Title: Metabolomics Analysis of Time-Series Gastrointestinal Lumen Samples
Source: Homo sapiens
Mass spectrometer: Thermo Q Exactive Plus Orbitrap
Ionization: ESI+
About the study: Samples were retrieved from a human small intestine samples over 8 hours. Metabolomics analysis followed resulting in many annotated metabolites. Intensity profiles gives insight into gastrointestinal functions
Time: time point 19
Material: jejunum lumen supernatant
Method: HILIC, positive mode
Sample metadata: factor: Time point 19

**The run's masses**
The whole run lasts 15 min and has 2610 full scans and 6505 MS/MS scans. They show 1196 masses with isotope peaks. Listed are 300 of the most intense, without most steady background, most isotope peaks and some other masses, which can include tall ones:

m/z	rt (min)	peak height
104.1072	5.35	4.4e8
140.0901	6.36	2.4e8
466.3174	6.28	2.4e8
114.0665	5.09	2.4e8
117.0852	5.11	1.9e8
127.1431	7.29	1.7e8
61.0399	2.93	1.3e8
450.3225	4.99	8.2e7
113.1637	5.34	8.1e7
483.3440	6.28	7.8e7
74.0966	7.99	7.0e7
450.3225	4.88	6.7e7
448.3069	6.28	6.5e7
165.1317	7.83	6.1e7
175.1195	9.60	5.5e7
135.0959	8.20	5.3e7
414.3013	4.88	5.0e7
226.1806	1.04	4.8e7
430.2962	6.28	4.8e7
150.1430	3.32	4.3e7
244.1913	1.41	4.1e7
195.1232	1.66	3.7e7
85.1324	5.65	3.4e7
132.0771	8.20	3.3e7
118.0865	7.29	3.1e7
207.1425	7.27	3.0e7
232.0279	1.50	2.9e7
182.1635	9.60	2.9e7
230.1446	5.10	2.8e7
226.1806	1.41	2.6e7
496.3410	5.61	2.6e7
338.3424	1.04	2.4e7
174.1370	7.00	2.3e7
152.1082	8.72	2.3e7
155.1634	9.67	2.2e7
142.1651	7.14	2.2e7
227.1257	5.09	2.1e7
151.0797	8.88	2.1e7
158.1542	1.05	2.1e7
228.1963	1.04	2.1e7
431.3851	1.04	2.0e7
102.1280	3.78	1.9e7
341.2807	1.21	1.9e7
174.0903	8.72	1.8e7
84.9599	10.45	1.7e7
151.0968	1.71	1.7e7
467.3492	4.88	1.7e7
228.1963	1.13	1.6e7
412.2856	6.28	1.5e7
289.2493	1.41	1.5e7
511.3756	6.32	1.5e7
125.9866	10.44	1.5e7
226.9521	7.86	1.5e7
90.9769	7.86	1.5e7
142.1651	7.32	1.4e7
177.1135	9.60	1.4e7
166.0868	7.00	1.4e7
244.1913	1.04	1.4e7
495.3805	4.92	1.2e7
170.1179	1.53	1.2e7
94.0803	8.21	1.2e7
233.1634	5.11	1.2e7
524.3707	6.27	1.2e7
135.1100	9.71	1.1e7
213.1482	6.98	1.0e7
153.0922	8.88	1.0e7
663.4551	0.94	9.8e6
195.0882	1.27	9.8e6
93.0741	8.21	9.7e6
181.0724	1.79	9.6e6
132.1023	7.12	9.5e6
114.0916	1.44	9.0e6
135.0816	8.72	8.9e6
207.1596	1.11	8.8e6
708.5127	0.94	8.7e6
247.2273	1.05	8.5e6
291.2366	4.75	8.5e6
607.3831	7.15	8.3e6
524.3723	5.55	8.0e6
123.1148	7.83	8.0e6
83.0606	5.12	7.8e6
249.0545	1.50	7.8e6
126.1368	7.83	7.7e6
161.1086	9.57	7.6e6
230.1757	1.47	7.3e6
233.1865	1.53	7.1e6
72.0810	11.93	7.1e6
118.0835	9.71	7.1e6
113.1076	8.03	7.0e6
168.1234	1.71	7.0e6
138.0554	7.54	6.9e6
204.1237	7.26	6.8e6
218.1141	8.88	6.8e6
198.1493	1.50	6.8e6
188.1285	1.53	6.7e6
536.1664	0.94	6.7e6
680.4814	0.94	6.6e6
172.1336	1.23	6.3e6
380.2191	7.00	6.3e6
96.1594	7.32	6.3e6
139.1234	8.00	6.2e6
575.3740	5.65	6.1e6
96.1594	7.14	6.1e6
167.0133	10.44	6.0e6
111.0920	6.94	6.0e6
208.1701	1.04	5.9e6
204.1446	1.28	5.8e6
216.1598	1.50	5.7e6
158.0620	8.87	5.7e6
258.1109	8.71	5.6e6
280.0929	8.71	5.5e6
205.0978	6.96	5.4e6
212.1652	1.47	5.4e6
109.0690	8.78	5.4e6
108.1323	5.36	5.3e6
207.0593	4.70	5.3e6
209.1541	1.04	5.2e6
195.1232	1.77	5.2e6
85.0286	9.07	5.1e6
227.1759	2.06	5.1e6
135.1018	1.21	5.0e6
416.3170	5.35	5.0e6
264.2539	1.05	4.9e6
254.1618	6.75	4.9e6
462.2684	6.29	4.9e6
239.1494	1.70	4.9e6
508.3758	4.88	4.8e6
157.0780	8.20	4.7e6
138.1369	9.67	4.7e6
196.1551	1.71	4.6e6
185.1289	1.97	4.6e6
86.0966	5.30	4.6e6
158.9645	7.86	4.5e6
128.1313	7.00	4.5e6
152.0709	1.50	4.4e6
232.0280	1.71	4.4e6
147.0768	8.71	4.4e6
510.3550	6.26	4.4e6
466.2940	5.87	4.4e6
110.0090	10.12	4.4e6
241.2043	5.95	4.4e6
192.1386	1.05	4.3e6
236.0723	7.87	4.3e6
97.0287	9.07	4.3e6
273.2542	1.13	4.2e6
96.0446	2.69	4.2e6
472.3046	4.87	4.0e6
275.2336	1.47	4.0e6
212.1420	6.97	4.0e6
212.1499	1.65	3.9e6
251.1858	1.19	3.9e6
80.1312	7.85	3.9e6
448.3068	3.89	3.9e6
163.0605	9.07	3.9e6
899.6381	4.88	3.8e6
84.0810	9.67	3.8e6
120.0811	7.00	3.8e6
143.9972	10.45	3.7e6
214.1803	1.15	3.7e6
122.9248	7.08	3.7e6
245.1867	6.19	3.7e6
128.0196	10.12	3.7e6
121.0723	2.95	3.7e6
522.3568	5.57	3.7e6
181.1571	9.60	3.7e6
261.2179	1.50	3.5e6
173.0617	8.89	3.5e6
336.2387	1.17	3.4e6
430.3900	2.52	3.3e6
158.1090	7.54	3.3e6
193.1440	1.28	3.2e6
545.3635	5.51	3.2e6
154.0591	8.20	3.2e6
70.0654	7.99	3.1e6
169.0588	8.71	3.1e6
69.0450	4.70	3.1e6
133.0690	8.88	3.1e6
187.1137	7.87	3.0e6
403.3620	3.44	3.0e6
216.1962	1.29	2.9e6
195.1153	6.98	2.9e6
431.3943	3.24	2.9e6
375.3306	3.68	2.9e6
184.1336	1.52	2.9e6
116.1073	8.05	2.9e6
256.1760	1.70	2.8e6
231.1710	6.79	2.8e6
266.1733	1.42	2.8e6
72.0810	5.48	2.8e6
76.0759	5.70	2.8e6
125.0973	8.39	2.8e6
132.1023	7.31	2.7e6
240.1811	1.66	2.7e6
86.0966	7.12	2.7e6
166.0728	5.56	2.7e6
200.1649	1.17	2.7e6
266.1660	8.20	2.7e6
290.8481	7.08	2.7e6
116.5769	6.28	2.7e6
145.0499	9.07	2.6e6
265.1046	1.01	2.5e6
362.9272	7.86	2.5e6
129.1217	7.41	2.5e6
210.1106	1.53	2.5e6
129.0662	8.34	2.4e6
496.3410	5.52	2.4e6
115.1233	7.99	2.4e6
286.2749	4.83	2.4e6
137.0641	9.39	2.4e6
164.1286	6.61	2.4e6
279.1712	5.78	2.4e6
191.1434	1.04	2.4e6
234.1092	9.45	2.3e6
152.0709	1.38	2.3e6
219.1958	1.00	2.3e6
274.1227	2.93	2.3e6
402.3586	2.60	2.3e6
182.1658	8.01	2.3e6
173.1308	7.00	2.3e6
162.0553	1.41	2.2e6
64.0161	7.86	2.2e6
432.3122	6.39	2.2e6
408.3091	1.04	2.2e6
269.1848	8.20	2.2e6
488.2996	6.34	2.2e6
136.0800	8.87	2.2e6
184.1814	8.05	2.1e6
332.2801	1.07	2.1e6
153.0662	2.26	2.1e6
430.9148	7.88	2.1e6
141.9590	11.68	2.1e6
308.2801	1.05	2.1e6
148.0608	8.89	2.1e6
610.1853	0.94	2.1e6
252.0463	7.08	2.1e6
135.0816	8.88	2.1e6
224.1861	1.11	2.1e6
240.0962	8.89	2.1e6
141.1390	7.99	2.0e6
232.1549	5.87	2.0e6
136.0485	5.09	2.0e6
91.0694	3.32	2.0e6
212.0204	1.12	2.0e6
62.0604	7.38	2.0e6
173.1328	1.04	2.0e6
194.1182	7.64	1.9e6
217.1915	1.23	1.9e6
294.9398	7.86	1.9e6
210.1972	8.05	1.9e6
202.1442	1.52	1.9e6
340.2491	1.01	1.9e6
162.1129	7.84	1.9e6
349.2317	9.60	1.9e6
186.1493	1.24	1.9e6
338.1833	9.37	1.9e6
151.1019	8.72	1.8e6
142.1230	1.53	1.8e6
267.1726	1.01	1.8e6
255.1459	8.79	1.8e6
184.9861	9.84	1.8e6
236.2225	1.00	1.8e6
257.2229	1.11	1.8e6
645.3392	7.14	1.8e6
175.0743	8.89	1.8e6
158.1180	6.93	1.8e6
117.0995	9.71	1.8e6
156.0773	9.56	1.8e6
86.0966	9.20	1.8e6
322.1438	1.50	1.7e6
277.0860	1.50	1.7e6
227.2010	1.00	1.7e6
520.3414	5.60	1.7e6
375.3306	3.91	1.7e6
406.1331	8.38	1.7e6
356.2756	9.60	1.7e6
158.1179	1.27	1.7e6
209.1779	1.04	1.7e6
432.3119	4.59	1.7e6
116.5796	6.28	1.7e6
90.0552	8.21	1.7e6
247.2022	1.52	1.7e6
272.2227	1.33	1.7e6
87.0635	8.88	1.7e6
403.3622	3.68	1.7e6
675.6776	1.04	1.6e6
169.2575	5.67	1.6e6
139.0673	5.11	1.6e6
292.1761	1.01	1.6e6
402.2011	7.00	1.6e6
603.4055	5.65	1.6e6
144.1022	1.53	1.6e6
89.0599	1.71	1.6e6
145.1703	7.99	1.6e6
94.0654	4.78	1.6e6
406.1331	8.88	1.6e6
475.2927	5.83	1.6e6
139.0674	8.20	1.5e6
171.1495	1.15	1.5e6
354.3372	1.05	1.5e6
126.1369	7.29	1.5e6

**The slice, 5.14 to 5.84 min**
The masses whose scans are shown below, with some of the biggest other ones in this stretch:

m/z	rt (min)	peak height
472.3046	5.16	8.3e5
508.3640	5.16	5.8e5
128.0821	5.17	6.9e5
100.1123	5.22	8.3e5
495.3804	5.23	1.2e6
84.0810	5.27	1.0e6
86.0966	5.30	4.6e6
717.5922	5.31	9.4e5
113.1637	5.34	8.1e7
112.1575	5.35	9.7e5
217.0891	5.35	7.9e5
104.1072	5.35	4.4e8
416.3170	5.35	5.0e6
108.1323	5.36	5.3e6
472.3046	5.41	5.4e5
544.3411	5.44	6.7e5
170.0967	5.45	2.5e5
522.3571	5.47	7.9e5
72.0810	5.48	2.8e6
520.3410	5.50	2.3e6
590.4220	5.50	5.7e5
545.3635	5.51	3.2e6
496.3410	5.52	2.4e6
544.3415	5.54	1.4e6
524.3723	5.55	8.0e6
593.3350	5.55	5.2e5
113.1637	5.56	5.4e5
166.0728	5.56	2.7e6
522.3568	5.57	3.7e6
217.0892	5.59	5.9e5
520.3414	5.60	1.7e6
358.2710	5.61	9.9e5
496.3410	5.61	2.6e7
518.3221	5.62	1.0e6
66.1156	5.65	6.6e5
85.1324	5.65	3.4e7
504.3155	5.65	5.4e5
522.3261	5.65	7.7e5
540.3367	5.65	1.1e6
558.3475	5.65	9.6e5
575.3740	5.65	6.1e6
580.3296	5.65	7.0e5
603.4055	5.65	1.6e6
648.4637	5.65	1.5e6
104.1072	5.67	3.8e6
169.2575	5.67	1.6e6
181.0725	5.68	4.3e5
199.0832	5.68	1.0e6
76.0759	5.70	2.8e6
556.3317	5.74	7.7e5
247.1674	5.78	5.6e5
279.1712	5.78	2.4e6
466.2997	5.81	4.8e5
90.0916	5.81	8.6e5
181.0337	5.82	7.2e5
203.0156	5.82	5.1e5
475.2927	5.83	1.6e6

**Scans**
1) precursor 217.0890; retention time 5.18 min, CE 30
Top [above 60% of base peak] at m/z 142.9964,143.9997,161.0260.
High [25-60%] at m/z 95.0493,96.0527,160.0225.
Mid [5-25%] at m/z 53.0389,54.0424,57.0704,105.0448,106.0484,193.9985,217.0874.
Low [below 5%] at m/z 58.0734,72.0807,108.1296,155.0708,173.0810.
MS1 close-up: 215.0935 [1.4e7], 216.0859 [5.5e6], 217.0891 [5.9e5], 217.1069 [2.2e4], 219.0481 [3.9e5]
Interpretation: Likely magnesium adduct ion: MgC4H16N3O4Na+.

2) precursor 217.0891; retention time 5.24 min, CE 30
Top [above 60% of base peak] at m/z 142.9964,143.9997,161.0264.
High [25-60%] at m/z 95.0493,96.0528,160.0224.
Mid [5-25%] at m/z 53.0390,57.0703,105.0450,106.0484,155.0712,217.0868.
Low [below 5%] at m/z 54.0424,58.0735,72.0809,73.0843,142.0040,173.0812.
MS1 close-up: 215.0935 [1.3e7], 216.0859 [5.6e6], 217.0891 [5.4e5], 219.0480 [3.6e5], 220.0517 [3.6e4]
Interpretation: Likely magnesium adduct ion: MgC4H16N3O4Na+.

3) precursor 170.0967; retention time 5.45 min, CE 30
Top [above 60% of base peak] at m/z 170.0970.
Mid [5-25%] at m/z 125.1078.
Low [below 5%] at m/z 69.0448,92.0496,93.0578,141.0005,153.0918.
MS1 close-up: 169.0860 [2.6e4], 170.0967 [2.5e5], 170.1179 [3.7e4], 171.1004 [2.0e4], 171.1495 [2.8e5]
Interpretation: The ion is C12H12N+.

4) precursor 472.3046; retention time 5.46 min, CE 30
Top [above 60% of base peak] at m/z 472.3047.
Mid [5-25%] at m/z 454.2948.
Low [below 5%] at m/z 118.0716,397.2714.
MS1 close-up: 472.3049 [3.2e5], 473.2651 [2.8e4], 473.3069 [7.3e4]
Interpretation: [M+Na]+ of C26H43NO5; best candidate, uncertain: glycodeoxycholic acid, CC(CCC(=O)NCC(=O)O)C1CCC2C3CCC4CC(O)CCC4(C)C3CC(O)C12C. Class: Steroids and steroid derivatives.
Peaks:
- 397.2714: C24H38NaO3+ (loss of C2H5NO2)
- 454.2948: C26H41NNaO4+ (loss of H2O)
- 472.3047: C26H43NNaO5+ (precursor)
Chance of each structure for C26H43NO5 [M+Na]+:
- glycodeoxycholic acid, CC(CCC(=O)NCC(=O)O)C1CCC2C3CCC4CC(O)CCC4(C)C3CC(O)C12C (53%)
- CC(CCC(=O)NCC(=O)O)C1CCC2C3C(O)CC4CCCCC4(C)C3CC(O)C12C (in silico) (6%)
- Glycohyodeoxycholic acid, CC(CCC(=O)NCC(=O)O)C1CCC2C3CC(O)C4CC(O)CCC4(C)C3CCC12C (4%)
- other (37%)

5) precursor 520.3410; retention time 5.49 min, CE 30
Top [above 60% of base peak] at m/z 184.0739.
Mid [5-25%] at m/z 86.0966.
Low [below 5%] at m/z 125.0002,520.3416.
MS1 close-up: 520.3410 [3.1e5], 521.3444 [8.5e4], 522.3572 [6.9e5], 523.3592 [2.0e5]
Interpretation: Ion C26H51NO7P+, likely [M+H]+ of C26H50NO7P; structure open. Class: Glycerophospholipids.
Peaks:
- 86.0966: C5H12N+
- 125.0002: C2H6O4P+
- 184.0739: C5H15NO4P+
- 520.3416: C26H51NO7P+ (precursor)

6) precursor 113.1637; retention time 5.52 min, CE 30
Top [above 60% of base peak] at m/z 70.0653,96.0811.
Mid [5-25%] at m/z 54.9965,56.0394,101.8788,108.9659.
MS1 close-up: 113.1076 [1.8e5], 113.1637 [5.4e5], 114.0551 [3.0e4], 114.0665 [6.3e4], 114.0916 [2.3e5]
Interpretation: Formula: undetermined. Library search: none.

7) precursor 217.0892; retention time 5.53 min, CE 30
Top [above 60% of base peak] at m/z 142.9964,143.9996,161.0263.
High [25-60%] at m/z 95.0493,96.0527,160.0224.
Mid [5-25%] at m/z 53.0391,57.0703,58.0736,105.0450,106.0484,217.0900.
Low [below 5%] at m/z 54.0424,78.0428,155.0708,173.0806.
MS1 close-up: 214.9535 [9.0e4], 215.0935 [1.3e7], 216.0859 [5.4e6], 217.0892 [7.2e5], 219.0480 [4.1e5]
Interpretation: Likely magnesium adduct ion: MgC4H16N3O4Na+.

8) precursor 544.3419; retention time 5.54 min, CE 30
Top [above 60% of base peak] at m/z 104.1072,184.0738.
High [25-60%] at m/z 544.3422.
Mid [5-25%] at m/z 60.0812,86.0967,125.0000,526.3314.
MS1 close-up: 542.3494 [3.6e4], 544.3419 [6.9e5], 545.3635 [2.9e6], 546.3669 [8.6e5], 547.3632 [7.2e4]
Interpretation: Fragments are those of a lysophosphatidylcholine. Mass fits LPC 20:4, C28H50NO7P, as [M+H]+.
Peaks:
- 60.0812: C3H10N+
- 86.0967: C5H12N+
- 104.1072: C5H14NO+
- 125.0000: C2H6O4P+
- 184.0738: C5H15NO4P+
- 526.3314: C28H49NO6P+ (loss of H2O)
- 544.3422: C28H51NO7P+ (precursor)

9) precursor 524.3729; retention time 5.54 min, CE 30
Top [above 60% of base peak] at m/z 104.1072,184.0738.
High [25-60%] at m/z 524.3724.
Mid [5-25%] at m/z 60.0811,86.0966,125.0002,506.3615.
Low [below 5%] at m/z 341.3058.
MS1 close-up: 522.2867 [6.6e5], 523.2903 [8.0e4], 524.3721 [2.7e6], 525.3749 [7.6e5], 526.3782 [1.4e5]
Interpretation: [M+H]+ of LPC 18:0, C26H54NO7P (rule-based lipid annotation).
Peaks:
- 60.0811: C3H10N+
- 86.0966: C5H12N+
- 104.1072: C5H14NO+
- 125.0002: C2H6O4P+
- 184.0738: C5H15NO4P+
- 506.3615: C26H53NO6P+ (loss of H2O)
- 524.3724: C26H55NO7P+ (precursor)

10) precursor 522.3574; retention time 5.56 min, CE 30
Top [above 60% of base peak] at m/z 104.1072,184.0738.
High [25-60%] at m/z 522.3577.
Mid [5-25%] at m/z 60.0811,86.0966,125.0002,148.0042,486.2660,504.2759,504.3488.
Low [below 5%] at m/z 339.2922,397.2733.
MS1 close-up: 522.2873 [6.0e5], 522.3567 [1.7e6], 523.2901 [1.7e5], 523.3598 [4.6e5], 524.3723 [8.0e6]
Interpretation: lysophosphatidylcholine; LPC 18:1; C26H52NO7P; [M+H]+. Double-bond position and branching are not determined.
Peaks:
- 60.0811: C3H10N+
- 86.0966: C5H12N+
- 104.1072: C5H14NO+
- 125.0002: C2H6O4P+
- 184.0738: C5H15NO4P+
- 522.3577: C26H53NO7P+ (precursor)

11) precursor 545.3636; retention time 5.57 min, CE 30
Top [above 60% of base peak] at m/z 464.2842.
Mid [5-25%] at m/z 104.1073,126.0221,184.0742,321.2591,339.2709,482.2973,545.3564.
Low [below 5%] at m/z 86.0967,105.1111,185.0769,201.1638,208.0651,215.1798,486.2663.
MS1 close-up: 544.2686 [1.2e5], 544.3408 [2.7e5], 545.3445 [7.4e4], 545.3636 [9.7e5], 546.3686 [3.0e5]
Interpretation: [M+NH4]+ of C28H49NO6S; a weak lead is CCOC1CCC2(C)C(C1)CC(O)C1C2CCC2(C)C(C(C)CCC(=O)NCCS(=O)(=O)O)CCC12 or something close to it. Class: Steroids and steroid derivatives.
Peaks:
- 104.1073: C5H14NO+
- 126.0221: C2H8NO3S+
- 464.2842: C26H42NO4S+
Chance of each structure for C28H49NO6S [M+NH4]+:
- CCOC1CCC2(C)C(C1)CC(O)C1C2CCC2(C)C(C(C)CCC(=O)NCCS(=O)(=O)O)CCC12 (38%)
- CCOC1CC2CC(O)CCC2(C)C2CCC3(C)C(C(C)CCC(=O)NCCS(=O)(=O)O)CCC3C12 (25%)
- COC1CCC2(C)C(C1)CC(OC)C1C2CCC2(C)C(C(C)CCC(=O)NCCS(=O)(=O)O)CCC12 (8%)
- other (29%)

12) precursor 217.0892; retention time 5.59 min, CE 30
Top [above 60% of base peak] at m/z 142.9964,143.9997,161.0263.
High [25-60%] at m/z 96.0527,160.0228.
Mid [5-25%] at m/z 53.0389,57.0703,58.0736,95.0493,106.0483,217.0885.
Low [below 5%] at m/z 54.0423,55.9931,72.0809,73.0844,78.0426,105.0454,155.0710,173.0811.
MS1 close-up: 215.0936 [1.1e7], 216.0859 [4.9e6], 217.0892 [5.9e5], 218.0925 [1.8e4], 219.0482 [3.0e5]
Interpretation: Likely magnesium adduct ion: MgC4H16N3O4Na+.

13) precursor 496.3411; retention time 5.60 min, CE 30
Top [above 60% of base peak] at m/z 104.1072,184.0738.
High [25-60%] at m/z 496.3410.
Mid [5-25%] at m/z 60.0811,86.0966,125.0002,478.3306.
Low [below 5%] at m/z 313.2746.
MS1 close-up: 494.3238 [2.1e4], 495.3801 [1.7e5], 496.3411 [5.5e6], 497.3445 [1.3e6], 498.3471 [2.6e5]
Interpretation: Level 3: LPC 16:0 | C24H50NO7P | [M+H]+.
Peaks:
- 60.0811: C3H10N+
- 86.0966: C5H12N+
- 104.1072: C5H14NO+
- 125.0002: C2H6O4P+
- 184.0738: C5H15NO4P+
- 478.3306: C24H49NO6P+ (loss of H2O)
- 496.3410: C24H51NO7P+ (precursor)

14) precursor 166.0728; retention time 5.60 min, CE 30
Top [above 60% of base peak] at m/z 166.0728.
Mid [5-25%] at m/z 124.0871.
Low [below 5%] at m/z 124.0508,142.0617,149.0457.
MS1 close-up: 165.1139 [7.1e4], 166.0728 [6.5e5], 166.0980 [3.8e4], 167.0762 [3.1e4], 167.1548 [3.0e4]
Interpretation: Ion C6H8N5O+, likely [M+H]+ of C6H7N5O; structure open.

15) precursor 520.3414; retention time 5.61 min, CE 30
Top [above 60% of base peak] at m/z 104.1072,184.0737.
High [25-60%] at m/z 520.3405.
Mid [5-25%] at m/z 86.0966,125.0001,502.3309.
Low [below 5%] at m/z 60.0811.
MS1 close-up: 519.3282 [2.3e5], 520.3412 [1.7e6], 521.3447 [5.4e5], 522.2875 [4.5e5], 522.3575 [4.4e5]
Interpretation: Level 3: LPC 18:2 | C26H50NO7P | [M+H]+.
Peaks:
- 60.0811: C3H10N+
- 86.0966: C5H12N+
- 104.1072: C5H14NO+
- 125.0001: C2H6O4P+
- 184.0737: C5H15NO4P+
- 502.3309: C26H49NO6P+ (loss of H2O)
- 520.3405: C26H51NO7P+ (precursor)

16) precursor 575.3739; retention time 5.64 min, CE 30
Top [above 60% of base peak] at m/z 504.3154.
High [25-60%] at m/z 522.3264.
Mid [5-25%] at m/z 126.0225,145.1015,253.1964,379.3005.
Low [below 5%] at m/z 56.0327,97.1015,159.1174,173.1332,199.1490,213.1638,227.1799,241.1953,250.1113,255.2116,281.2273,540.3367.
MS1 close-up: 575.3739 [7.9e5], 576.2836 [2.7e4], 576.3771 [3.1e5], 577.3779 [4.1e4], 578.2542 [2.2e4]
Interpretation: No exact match. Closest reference: trihydroxycholestanoic acid, CC(CCCC(C)C1CCC2C3C(O)CC4CC(O)CCC4(C)C3CC(O)C12C)C(=O)O ([M+NH4]+ 468.3684), shifted by +107.0041 (+C2H5NO2S). Ion C29H55N2O7S+, neutral C29H51NO7S. Probably taurine added as an amide; the site is not known. The formula is firmer than the structure.
Peaks:
- 97.1015: C7H13+
- 145.1015: C11H13+
- 159.1174: C12H15+
- 173.1332: C13H17+
- 199.1490: C15H19+
- 213.1638: C16H21+
- 227.1799: C17H23+
- 241.1953: C18H25+
- 253.1964: C19H25+
- 255.2116: C19H27+
- 504.3154: C29H46NO4S+
- 522.3264: C29H48NO5S+ (loss of 2 H2O + NH3)
- 540.3367: C29H50NO6S+ (loss of H2O + NH3)

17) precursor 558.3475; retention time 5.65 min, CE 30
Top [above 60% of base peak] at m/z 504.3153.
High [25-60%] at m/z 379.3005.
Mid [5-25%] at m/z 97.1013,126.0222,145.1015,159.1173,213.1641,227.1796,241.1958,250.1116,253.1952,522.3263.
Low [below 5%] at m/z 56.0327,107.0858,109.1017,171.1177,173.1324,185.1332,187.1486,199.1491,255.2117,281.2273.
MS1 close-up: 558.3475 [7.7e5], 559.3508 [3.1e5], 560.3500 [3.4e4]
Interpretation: Appears at about the same time as scan 16, and the two masses fit one molecule, C29H51NO7S, as [M+NH4]+ there and [M+H]+ here. So this ion is probably C29H52NO7S+.
Peaks:
- 107.0858: C8H11+
- 109.1017: C8H13+
- 126.0222: C2H8NO3S+
- 145.1015: C11H13+
- 159.1173: C12H15+
- 171.1177: C13H15+
- 173.1324: C13H17+
- 185.1332: C14H17+
- 187.1486: C14H19+
- 199.1491: C15H19+
- 213.1641: C16H21+
- 227.1796: C17H23+
- 250.1116: C10H20NO4S+
- 253.1952: C19H25+
- 379.3005: C27H39O+
- 504.3153: C29H46NO4S+ (loss of 3 H2O)
- 522.3263: C29H48NO5S+ (loss of 2 H2O)

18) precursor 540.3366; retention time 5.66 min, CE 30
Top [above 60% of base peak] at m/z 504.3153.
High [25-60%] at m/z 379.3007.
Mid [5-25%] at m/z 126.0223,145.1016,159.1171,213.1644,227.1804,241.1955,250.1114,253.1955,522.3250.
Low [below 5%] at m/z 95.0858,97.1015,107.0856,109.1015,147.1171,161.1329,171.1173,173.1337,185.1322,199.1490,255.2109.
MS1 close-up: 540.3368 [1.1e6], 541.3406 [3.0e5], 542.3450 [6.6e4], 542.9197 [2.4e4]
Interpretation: Elutes with scan 16, and the two masses fit one molecule, C29H51NO7S, as [M+NH4]+ there and [M+H-H2O]+ here. That would make the ion C29H50NO6S+.
Peaks:
- 95.0858: C7H11+
- 107.0856: C8H11+
- 109.1015: C8H13+
- 126.0223: C2H8NO3S+
- 145.1016: C11H13+
- 147.1171: C11H15+
- 159.1171: C12H15+
- 161.1329: C12H17+
- 171.1173: C13H15+
- 173.1337: C13H17+
- 185.1322: C14H17+
- 199.1490: C15H19+
- 213.1644: C16H21+
- 241.1955: C18H25+
- 255.2109: C19H27+
- 379.3007: C27H39O+
- 504.3153: C29H46NO4S+ (loss of 2 H2O)
- 522.3250: C29H48NO5S+ (loss of H2O)

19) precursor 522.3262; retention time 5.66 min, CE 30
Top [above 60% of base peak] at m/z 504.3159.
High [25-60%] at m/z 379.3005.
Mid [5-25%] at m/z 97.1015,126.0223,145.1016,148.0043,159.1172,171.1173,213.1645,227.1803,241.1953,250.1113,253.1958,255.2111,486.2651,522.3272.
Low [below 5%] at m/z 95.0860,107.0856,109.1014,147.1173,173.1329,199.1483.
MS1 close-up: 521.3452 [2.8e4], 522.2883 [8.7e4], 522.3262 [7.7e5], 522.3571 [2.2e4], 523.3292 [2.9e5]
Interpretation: Appears at about the same time as scan 16, and together they fit one molecule, C29H51NO7S, as [M+NH4]+ there and [M+H-2H2O]+ here. The ion is then C29H48NO5S+.
Peaks:
- 95.0860: C7H11+
- 107.0856: C8H11+
- 109.1014: C8H13+
- 126.0223: C2H8NO3S+
- 145.1016: C11H13+
- 147.1173: C11H15+
- 159.1172: C12H15+
- 171.1173: C13H15+
- 173.1329: C13H17+
- 199.1483: C15H19+
- 213.1645: C16H21+
- 227.1803: C17H23+
- 241.1953: C18H25+
- 250.1113: C10H20NO4S+
- 253.1958: C19H25+
- 255.2111: C19H27+
- 379.3005: C27H39O+
- 504.3159: C29H46NO4S+ (loss of H2O)
- 522.3272: C29H48NO5S+ (precursor)

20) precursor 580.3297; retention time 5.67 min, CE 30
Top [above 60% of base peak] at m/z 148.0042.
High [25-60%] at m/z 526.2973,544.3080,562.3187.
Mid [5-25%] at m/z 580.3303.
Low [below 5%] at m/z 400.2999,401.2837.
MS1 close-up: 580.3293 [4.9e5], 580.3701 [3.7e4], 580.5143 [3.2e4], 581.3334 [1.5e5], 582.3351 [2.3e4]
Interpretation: Appears at about the same time as scan 16, and the two masses fit one molecule, C29H51NO7S, as [M+NH4]+ there and [M+Na]+ here. [M+Na]+ of C29H51NO7S; a weak lead is CC(CCCC(C)C1CCC2C3C(O)CC4CC(O)CCC4(C)C3CC(O)C12C)C(=O)NCCS(=O)(=O)O or something close to it. Class: Steroids and steroid derivatives.
Peaks:
- 562.3187: C29H49NNaO6S+ (loss of H2O)
- 580.3303: C29H51NNaO7S+ (precursor)

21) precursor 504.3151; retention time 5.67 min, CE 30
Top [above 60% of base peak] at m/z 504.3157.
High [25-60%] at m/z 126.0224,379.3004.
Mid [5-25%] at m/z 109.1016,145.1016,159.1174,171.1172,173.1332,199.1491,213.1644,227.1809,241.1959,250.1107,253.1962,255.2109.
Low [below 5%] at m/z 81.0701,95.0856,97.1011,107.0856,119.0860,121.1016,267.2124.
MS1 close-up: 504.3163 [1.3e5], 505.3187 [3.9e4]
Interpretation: Appears at about the same time as scan 16, which has this ion among its fragments, so it may be a piece formed before the scan. Going by this scan only: The ion is best explained as C29H46NO4S+.
Peaks:
- 81.0701: C6H9+
- 95.0856: C7H11+
- 97.1011: C7H13+
- 107.0856: C8H11+
- 109.1016: C8H13+
- 119.0860: C9H11+
- 121.1016: C9H13+
- 126.0224: C2H8NO3S+
- 145.1016: C11H13+
- 159.1174: C12H15+
- 171.1172: C13H15+
- 173.1332: C13H17+
- 199.1491: C15H19+
- 213.1644: C16H21+
- 227.1809: C17H23+
- 241.1959: C18H25+
- 250.1107: C10H20NO4S+
- 253.1962: C19H25+
- 255.2109: C19H27+
- 267.2124: C20H27+
- 379.3004: C27H39O+
- 504.3157: C29H46NO4S+ (precursor)

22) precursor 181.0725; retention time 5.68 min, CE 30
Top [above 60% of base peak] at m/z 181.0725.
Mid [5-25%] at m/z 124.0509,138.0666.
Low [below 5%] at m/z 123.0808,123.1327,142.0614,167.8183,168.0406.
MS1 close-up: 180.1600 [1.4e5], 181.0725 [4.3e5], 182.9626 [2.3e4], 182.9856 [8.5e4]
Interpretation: Likely Theophylline, Cn1c(=O)c2[nH]cnc2n(C)c1=O (C7H8N4O2, [M+H]+). Class: Imidazopyrimidines.
Peaks:
- 124.0509: C5H6N3O+ (loss of C2H3NO)
- 138.0666: C6H8N3O+ (loss of HNCO)
- 142.0614: C5H8N3O2+ (loss of C2HN)
- 181.0725: C7H9N4O2+ (precursor)
Chance of each structure for C7H8N4O2 [M+H]+:
- Theophylline, Cn1c(=O)c2[nH]cnc2n(C)c1=O (73%)
- Paraxanthine, Cn1c(O)nc2ncn(C)c2c1=O (9%)
- 1,9-dimethyl-3H-purine-2,6-dione, Cn1c(=O)[nH]c2c(ncn2C)c1=O (4%)
- other (14%)

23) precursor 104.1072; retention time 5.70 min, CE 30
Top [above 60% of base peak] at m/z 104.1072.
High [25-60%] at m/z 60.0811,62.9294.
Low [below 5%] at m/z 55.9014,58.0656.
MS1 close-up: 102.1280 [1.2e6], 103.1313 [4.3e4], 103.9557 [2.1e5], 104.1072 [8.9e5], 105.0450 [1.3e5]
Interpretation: The ion is C5H14NO+. Possibly formed in the source.

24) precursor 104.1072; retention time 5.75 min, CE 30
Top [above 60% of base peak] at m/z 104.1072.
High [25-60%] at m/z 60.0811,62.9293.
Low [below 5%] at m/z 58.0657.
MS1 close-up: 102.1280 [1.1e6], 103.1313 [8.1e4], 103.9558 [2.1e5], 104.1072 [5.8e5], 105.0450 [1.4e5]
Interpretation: The ion is C5H14NO+. Possibly formed in the source.

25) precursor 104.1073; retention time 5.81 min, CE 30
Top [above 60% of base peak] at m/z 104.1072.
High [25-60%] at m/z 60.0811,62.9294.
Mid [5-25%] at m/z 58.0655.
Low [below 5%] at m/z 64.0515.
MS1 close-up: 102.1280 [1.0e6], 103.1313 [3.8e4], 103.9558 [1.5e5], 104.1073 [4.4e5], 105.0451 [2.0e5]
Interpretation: The ion is C5H14NO+. Possibly formed in the source.

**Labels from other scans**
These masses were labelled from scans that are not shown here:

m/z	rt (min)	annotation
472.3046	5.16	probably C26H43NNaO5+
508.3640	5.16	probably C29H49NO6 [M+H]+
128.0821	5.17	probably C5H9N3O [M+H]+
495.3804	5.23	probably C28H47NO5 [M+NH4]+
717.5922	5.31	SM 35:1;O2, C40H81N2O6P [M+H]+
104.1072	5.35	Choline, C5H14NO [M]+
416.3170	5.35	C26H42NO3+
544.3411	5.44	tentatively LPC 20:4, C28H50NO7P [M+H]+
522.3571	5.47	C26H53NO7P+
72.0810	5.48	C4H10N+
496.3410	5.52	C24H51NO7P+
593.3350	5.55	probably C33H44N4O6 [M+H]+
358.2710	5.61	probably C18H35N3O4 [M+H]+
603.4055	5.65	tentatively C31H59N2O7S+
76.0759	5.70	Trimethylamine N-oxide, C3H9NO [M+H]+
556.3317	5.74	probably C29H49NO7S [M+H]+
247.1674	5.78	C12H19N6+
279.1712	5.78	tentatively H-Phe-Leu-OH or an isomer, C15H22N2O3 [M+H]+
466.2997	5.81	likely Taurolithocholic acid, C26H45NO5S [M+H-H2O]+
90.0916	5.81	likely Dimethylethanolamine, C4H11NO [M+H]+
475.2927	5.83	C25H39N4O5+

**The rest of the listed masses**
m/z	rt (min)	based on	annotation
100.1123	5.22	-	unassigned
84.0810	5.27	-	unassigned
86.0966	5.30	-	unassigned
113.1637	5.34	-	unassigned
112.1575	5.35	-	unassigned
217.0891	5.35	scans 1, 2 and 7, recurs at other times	probably a magnesium adduct ion (perhaps background, or a peak's tail)
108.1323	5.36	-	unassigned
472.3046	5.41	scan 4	tentatively glycodeoxycholic acid, C26H43NO5 [M+Na]+
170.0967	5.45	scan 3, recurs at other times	probably C12H12N+ (perhaps background, or a peak's tail)
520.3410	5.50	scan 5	probably C26H50NO7P [M+H]+
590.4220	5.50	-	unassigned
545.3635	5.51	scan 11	tentatively CCOC1CCC2(C)C(C1)CC(O)C1C2CCC2(C)C(C(C)CCC(=O)NCCS(=O)(=O)O)CCC12 or an isomer, C28H49NO6S [M+NH4]+
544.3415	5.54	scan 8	LPC 20:4, C28H50NO7P [M+H]+
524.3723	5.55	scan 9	LPC 18:0, C26H54NO7P [M+H]+
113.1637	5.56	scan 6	unassigned
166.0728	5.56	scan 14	probably C6H7N5O [M+H]+
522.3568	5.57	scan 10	LPC 18:1, C26H52NO7P [M+H]+
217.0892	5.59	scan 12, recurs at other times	probably a magnesium adduct ion (perhaps background, or a peak's tail)
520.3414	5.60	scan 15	LPC 18:2, C26H50NO7P [M+H]+
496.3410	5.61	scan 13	LPC 16:0, C24H50NO7P [M+H]+
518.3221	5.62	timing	probably [M+Na]+ of the molecule that gives 496.3410 (LPC 16:0)
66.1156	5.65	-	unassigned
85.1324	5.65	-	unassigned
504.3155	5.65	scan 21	C29H46NO4S+
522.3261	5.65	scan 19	C29H48NO5S+
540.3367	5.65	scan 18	probably C29H49NO6S [M+H]+
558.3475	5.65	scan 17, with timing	probably [M+H]+ of the molecule that gives 580.3296 (C29H51NO7S)
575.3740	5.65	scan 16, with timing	probably [M+NH4]+ of the molecule that gives 580.3296 (C29H51NO7S)
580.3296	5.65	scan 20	tentatively CC(CCCC(C)C1CCC2C3C(O)CC4CC(O)CCC4(C)C3CC(O)C12C)C(=O)NCCS(=O)(=O)O or an isomer, C29H51NO7S [M+Na]+
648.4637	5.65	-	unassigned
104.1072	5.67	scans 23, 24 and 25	probably C5H14NO+
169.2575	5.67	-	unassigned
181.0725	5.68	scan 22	likely Theophylline, C7H8N4O2 [M+H]+
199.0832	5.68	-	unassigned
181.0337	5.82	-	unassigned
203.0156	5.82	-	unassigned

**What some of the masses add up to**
- At 5.61 min, 2 masses probably come from one molecule, LPC 16:0 (C24H50NO7P): 496.3410 [M+H]+ and 518.3221 [M+Na]+.
- At 5.65 min, 3 masses probably come from one molecule, tentatively CC(CCCC(C)C1CCC2C3C(O)CC4CC(O)CCC4(C)C3CC(O)C12C)C(=O)NCCS(=O)(=O)O or an isomer (C29H51NO7S): 580.3296 [M+Na]+, 558.3475 [M+H]+ and 575.3740 [M+NH4]+.